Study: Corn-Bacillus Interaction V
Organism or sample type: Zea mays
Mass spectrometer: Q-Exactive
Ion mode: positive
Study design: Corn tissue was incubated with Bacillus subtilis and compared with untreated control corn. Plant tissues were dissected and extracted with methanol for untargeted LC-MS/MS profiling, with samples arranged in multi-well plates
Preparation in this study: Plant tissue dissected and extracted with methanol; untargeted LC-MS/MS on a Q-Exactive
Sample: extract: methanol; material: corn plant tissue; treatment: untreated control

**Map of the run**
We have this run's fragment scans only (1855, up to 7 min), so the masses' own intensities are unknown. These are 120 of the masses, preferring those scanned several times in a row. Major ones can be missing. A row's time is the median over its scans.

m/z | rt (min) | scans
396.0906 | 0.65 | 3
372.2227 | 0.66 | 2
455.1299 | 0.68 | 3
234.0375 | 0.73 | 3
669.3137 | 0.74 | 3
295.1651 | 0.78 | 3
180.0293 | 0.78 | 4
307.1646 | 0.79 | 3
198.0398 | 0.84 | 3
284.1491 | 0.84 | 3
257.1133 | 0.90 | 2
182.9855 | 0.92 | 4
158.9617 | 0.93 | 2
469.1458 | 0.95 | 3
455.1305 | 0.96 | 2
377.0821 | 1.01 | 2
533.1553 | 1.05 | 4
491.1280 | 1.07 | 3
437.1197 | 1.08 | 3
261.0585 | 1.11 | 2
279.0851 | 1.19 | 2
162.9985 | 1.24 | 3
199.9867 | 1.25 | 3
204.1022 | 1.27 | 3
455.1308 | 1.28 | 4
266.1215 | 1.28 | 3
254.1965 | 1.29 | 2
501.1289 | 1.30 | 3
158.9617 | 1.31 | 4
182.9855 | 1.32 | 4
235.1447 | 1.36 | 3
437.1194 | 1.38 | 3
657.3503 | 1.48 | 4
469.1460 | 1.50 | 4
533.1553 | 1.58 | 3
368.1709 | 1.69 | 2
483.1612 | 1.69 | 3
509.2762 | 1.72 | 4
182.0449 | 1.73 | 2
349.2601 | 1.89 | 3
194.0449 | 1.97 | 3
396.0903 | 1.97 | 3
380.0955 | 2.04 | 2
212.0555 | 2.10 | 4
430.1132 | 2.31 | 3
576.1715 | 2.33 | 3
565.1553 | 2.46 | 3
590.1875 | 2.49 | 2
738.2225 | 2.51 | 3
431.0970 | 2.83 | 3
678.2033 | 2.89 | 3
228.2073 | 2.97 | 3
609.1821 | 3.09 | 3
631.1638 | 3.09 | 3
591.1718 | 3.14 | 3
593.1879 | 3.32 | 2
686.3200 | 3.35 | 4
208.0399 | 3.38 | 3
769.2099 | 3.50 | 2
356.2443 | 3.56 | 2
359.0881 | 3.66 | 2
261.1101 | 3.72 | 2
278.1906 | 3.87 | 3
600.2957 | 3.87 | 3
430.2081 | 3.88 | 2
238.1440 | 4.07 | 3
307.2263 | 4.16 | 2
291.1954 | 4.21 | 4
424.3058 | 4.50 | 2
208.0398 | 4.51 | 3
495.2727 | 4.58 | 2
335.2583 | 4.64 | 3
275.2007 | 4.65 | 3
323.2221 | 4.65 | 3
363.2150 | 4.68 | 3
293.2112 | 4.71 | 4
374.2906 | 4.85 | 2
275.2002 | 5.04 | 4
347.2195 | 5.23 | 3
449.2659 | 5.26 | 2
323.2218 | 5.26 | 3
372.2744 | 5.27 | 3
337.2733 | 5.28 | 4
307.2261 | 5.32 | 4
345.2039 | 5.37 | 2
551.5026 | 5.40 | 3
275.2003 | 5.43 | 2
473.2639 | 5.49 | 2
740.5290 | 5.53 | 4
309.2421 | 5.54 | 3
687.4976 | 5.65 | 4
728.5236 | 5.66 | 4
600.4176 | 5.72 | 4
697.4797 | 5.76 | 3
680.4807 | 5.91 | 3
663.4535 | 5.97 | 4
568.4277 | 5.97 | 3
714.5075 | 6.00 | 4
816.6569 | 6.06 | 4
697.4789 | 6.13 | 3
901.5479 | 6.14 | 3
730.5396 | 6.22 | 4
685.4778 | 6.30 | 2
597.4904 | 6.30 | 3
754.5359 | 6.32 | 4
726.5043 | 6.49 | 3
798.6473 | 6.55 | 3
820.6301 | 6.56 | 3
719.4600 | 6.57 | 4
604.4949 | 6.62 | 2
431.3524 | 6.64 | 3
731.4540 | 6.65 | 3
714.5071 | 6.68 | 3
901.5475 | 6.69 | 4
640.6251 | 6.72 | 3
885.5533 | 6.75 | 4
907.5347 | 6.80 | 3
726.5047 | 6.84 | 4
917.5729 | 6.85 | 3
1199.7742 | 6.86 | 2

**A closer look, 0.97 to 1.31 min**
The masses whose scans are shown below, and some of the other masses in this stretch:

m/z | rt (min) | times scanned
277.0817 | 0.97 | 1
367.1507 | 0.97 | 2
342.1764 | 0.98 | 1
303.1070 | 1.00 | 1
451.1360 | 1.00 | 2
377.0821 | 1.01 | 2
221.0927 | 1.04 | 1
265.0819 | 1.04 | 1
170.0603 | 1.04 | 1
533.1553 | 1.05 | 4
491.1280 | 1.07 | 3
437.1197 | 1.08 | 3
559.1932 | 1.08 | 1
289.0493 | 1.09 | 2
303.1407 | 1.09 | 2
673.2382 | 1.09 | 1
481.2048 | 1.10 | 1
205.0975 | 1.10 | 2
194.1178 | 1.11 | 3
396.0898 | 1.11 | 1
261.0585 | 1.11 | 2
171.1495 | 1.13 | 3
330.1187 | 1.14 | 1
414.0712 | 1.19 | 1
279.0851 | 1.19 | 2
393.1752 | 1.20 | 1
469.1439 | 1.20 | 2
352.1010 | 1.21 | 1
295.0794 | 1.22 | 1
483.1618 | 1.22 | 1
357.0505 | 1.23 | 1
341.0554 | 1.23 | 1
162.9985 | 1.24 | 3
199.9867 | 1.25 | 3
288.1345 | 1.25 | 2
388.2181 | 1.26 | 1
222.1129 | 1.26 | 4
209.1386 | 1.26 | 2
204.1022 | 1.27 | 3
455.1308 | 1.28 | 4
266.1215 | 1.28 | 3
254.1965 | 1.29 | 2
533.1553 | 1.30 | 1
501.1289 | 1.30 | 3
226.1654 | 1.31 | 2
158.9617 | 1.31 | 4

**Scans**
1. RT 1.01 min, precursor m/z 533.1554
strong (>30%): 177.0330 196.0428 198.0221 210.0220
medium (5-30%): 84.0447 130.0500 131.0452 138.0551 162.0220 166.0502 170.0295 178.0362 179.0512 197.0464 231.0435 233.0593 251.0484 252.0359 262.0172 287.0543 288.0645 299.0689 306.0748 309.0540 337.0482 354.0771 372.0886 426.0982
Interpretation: Ion C20H29N4O11S+, likely [M+H]+ of C20H28N4O11S; structure open. Class: Carboxylic acids and derivatives.
Peak formulas, by exact mass: 337.0482: C14H13N2O6S+; 309.0540: C13H13N2O5S+; 306.0748: C10H16N3O6S+; 299.0689: C12H15N2O5S+; 262.0172: C12H8NO4S+; 252.0359: C7H10NO9+; 210.0220: C9H8NO3S+; 198.0221: C8H8NO3S+; 196.0428: C9H10NO2S+; 179.0512: C8H9N3S+•; 170.0295: C3H8NO7+; 166.0502: C8H8NO3+; 162.0220: C5H8NO3S+; 138.0551: C7H8NO2+; 131.0452: C4H7N2O3+; 130.0500: C5H8NO3+; 84.0447: C4H6NO+

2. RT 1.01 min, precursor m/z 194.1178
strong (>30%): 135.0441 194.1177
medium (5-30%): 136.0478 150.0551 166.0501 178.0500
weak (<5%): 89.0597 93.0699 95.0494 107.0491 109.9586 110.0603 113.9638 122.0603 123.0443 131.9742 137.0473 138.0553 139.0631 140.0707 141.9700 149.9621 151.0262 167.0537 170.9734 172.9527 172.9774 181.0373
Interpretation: Ion C11H16NO2+, likely [M+H]+ of C11H15NO2; structure open.
Peak formulas, by exact mass: 194.1177: C11H16NO2+ precursor; 150.0551: C8H8NO2+ (loss of C3H8); 140.0707: C7H10NO2+ (loss of C4H6); 135.0441: C8H7O2+ (loss of C3H9N); 123.0443: C7H7O2+ (loss of C4H9N); 122.0603: C7H8NO+ (loss of C4H8O); 110.0603: C6H8NO+ (loss of C5H8O); 107.0491: C7H7O+ (loss of C4H9NO)

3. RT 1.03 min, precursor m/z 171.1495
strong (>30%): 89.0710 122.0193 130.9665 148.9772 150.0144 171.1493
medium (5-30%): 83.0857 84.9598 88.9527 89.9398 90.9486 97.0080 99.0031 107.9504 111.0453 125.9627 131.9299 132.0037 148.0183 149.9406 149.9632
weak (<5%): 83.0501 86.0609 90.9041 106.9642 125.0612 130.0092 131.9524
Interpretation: Best ion formula, uncertain: C9H19N2O+. This scan alone may not settle the call. Much of the strong signal is not assigned to this ion.

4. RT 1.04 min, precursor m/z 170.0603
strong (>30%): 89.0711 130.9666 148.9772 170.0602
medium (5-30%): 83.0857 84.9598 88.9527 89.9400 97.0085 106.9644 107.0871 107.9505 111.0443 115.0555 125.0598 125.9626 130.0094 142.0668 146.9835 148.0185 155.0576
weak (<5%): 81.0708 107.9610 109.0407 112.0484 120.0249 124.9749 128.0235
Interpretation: Best ion formula, uncertain: C11H8NO+. Another ion of the same compound would help confirm this. Much of the strong signal is not assigned to this ion.

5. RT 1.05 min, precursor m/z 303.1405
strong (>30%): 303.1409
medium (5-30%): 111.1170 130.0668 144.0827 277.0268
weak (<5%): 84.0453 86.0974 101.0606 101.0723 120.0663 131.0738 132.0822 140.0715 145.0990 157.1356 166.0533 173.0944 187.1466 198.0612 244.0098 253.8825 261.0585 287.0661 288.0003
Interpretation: Low-mass fragments fit 120.0663 C4H10NO3+, 111.1170 C8H15+.

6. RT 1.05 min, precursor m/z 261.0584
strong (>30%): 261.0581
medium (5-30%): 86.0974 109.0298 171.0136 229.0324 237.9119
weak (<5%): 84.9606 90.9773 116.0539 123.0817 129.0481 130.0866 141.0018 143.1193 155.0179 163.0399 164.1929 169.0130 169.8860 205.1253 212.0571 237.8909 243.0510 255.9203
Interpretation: Precursor loses CH4O to 229.0324.

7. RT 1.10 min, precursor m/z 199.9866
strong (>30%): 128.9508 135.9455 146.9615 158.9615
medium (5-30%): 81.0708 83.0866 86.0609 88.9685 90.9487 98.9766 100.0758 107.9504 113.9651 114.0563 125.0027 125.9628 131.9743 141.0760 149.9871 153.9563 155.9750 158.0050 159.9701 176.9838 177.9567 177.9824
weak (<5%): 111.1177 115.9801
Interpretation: Likely inorganic or metal-containing ion.

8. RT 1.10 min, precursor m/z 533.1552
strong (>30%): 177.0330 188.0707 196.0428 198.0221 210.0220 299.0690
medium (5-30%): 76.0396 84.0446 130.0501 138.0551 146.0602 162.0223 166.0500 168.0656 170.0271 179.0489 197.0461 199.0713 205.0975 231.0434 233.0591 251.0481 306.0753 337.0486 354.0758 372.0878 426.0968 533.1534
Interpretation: Ion C20H29N4O11S+, likely [M+H]+ of C20H28N4O11S; structure open. Class: Carboxylic acids and derivatives.
Peak formulas, by exact mass: 533.1534: C20H29N4O11S+ precursor; 426.0968: C17H20N3O8S+; 354.0758: C14H16N3O6S+; 337.0486: C14H13N2O6S+; 299.0690: C12H15N2O5S+; 210.0220: C9H8NO3S+; 205.0975: C11H13N2O2+; 199.0713: C8H11N2O4+; 198.0221: C8H8NO3S+; 196.0428: C9H10NO2S+; 188.0707: C11H10NO2+; 170.0271: C7H8NO2S+; 168.0656: C8H10NO3+; 166.0500: C8H8NO3+; 162.0223: C5H8NO3S+; 146.0602: C9H8NO+; 138.0551: C7H8NO2+; 130.0501: C5H8NO3+; 84.0446: C4H6NO+; 76.0396: C2H6NO2+

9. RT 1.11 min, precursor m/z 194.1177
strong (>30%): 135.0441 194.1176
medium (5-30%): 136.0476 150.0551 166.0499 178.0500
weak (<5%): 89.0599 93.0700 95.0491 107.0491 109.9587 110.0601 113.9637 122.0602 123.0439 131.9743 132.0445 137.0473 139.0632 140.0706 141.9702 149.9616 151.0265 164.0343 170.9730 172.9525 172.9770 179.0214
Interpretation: Ion C11H16NO2+, likely [M+H]+ of C11H15NO2; structure open.
Peak formulas, by exact mass: 194.1176: C11H16NO2+ precursor; 150.0551: C8H8NO2+ (loss of C3H8); 140.0706: C7H10NO2+ (loss of C4H6); 135.0441: C8H7O2+ (loss of C3H9N); 122.0602: C7H8NO+ (loss of C4H8O); 110.0601: C6H8NO+ (loss of C5H8O); 107.0491: C7H7O+ (loss of C4H9NO)

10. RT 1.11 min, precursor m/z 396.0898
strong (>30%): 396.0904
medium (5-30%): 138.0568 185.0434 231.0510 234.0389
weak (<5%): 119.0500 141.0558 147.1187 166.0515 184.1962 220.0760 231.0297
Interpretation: Ion C15H19NNaO10+, likely [M+Na]+ of C15H19NO10; structure open. This scan alone may not settle the call.
Peak formulas, by exact mass: 396.0904: C15H19NNaO10+ precursor; 234.0389: C11H8NO5+; 231.0510: C9H11O7+; 231.0297: C12H7O5+; 141.0558: C8H8NNa+•; 119.0500: C8H7O+
Structure candidates for C15H19NO10 [M+Na]+, most likely first: DIMBOA + O-Hex, COc1ccc2c(c1)OC(OC1OC(CO)C(O)C(O)C1O)C(=O)N2O: 18%; COC(=O)CC(C=CC(=O)O)=C(C#N)OC1OC(CO)C(O)C(O)C1O: 7%; other: 75%

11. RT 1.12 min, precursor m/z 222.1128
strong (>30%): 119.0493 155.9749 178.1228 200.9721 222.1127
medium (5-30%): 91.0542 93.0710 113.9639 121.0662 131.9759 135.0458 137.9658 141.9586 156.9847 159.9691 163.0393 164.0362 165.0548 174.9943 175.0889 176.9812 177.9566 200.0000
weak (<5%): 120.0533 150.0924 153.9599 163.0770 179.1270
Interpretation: Composition C12H16NO3+; not identified further.

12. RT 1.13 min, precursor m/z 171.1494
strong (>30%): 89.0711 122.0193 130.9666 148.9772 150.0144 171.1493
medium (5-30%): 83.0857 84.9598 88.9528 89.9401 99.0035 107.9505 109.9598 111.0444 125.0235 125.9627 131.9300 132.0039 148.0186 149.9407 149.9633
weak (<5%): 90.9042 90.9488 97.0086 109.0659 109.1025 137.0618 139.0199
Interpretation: Best ion formula, uncertain: C9H19N2O+. This scan alone may not settle the call. Much of the strong signal is not assigned to this ion.

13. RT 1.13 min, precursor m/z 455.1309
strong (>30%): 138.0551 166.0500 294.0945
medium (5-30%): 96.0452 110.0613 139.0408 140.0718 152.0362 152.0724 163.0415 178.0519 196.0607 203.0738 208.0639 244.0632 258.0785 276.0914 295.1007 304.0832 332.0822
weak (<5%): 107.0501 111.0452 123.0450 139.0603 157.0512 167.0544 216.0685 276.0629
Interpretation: Low-mass fragments fit 138.0551 C7H8NO2+, 96.0452 C5H6NO+.

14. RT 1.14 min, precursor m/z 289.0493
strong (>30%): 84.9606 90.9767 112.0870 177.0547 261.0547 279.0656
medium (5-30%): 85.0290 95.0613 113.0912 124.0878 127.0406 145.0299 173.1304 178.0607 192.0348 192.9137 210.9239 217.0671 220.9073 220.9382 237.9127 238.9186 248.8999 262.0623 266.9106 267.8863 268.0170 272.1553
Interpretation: Reads as iron adduct ion (FeC12H18O3Na+). This scan alone may not settle the call.

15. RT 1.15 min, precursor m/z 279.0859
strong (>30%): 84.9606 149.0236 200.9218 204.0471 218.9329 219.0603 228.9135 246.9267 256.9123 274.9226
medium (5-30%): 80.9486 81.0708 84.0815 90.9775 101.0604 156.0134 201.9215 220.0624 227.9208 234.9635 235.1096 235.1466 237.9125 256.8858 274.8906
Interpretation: Low-mass fragments fit 101.0604 C5H9O2+, 84.0815 C5H10N+.

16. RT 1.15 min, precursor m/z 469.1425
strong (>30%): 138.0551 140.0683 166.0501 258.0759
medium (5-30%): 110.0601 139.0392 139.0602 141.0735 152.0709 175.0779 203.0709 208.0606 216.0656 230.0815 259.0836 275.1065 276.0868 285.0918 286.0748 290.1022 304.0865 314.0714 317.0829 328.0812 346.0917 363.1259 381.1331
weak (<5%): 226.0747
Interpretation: Low-mass fragments fit 152.0709 C8H10NO2+, 139.0392 C7H7O3+, 138.0551 C7H8NO2+, 110.0601 C6H8NO+.

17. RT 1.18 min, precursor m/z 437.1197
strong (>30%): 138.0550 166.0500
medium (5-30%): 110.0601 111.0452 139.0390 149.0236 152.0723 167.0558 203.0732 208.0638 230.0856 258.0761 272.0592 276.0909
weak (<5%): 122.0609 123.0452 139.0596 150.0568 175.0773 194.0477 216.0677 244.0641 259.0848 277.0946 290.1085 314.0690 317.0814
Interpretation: Low-mass fragments fit 139.0390 C7H7O3+, 138.0550 C7H8NO2+, 110.0601 C6H8NO+.

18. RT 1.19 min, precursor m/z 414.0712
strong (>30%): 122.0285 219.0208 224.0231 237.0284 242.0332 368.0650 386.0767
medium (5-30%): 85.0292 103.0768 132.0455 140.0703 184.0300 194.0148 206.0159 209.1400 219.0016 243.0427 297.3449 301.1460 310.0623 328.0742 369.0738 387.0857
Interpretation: Precursor loses CO to 386.0767, CH2O2 to 368.0650. Low-mass fragments fit 85.0292 C4H5O2+.

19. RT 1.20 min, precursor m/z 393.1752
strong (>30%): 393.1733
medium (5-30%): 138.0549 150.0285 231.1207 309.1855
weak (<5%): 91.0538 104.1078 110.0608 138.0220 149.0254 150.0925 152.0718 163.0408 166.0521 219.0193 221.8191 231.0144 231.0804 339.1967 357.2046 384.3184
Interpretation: Best ion formula, uncertain: C15H30NaO10+. This scan alone may not settle the call.

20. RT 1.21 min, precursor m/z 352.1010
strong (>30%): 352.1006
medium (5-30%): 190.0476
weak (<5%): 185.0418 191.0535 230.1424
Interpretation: Ion C14H19NNaO8+, likely [M+Na]+ of C14H19NO8; structure open.
Peak formulas, by exact mass: 352.1006: C14H19NNaO8+ precursor; 190.0476: C8H9NNaO3+; 185.0418: C6H10NaO5+
Structure candidates for C14H19NO8 [M+Na]+, most likely first: Lithospermoside, N#CC=C1C=CC(O)C(O)C1OC1OC(CO)C(O)C(O)C1O: 10%; other: 90%

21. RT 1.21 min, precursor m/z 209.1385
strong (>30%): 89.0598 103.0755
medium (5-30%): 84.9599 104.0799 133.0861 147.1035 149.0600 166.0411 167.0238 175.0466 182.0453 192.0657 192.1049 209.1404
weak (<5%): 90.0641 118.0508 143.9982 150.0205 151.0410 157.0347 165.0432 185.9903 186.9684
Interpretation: Tentatively COCCOCCOCCOCCO (C9H20O5, [M+H]+). Class: Organooxygen compounds.
Peak formulas, by exact mass: 209.1404: C9H21O5+ precursor; 133.0861: C6H13O3+ (loss of C3H8O2); 103.0755: C5H11O2+; 89.0598: C4H9O2+
Structure candidates for C9H20O5 [M+H]+, most likely first: COCCOCCOCCOCCO: 52%; other: 48%

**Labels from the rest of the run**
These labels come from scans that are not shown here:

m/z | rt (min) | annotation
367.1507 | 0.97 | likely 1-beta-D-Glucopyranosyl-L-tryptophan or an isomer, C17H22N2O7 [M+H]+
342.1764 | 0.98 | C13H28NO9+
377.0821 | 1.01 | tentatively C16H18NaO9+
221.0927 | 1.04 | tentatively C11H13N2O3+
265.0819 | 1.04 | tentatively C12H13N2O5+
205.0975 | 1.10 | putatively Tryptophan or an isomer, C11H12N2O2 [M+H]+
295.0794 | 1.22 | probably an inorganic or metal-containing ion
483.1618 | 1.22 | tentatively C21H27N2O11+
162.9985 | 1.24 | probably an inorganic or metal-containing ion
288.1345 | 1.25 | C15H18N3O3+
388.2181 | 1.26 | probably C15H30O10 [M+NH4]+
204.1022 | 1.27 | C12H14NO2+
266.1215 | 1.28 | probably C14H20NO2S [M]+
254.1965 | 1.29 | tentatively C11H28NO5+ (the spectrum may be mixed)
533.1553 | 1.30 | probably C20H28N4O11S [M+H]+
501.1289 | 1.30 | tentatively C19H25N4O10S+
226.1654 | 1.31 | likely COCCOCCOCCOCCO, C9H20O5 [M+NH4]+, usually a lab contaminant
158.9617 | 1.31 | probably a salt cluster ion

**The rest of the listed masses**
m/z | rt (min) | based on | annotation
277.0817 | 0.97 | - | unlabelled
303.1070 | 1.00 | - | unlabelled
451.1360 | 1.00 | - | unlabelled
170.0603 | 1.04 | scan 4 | tentatively C11H8NO+ (the spectrum may be mixed)
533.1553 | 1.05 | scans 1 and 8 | probably C20H28N4O11S [M+H]+
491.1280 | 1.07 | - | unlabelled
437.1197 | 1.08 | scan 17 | unlabelled
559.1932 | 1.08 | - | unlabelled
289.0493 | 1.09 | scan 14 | probably an iron adduct ion
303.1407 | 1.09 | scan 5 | unlabelled
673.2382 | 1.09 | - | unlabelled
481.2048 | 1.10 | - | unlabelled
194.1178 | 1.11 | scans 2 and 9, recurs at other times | probably C11H15NO2 [M+H]+ (perhaps background, or a peak's tail)
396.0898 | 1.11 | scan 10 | probably C15H19NO10 [M+Na]+
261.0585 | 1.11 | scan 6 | unlabelled
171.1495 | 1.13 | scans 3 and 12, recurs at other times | tentatively C9H19N2O+ (the spectrum may be mixed) (perhaps background, or a peak's tail)
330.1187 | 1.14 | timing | probably [M+H]+ of the molecule that gives 352.1010 (C14H19NO8)
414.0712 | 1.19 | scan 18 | unlabelled
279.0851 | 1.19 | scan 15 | unlabelled
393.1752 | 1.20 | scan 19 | tentatively C15H30NaO10+
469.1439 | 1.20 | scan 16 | unlabelled
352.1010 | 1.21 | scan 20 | probably C14H19NO8 [M+Na]+
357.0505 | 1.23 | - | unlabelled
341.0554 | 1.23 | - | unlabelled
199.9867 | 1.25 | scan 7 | probably an inorganic or metal-containing ion
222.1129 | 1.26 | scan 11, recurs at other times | probably C12H16NO3+ (perhaps background, or a peak's tail)
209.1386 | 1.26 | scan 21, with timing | probably [M+H]+ of the molecule that gives 226.1654 (likely COCCOCCOCCOCCO), usually a lab contaminant
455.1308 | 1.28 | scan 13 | unlabelled

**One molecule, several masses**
- At 1.21 min, 2 masses probably come from one molecule, C14H19NO8: 352.1010 [M+Na]+ and 330.1187 [M+H]+.
- At 1.31 min, 2 masses probably come from one molecule, likely COCCOCCOCCOCCO (C9H20O5), usually a lab contaminant: 226.1654 [M+NH4]+ and 209.1386 [M+H]+.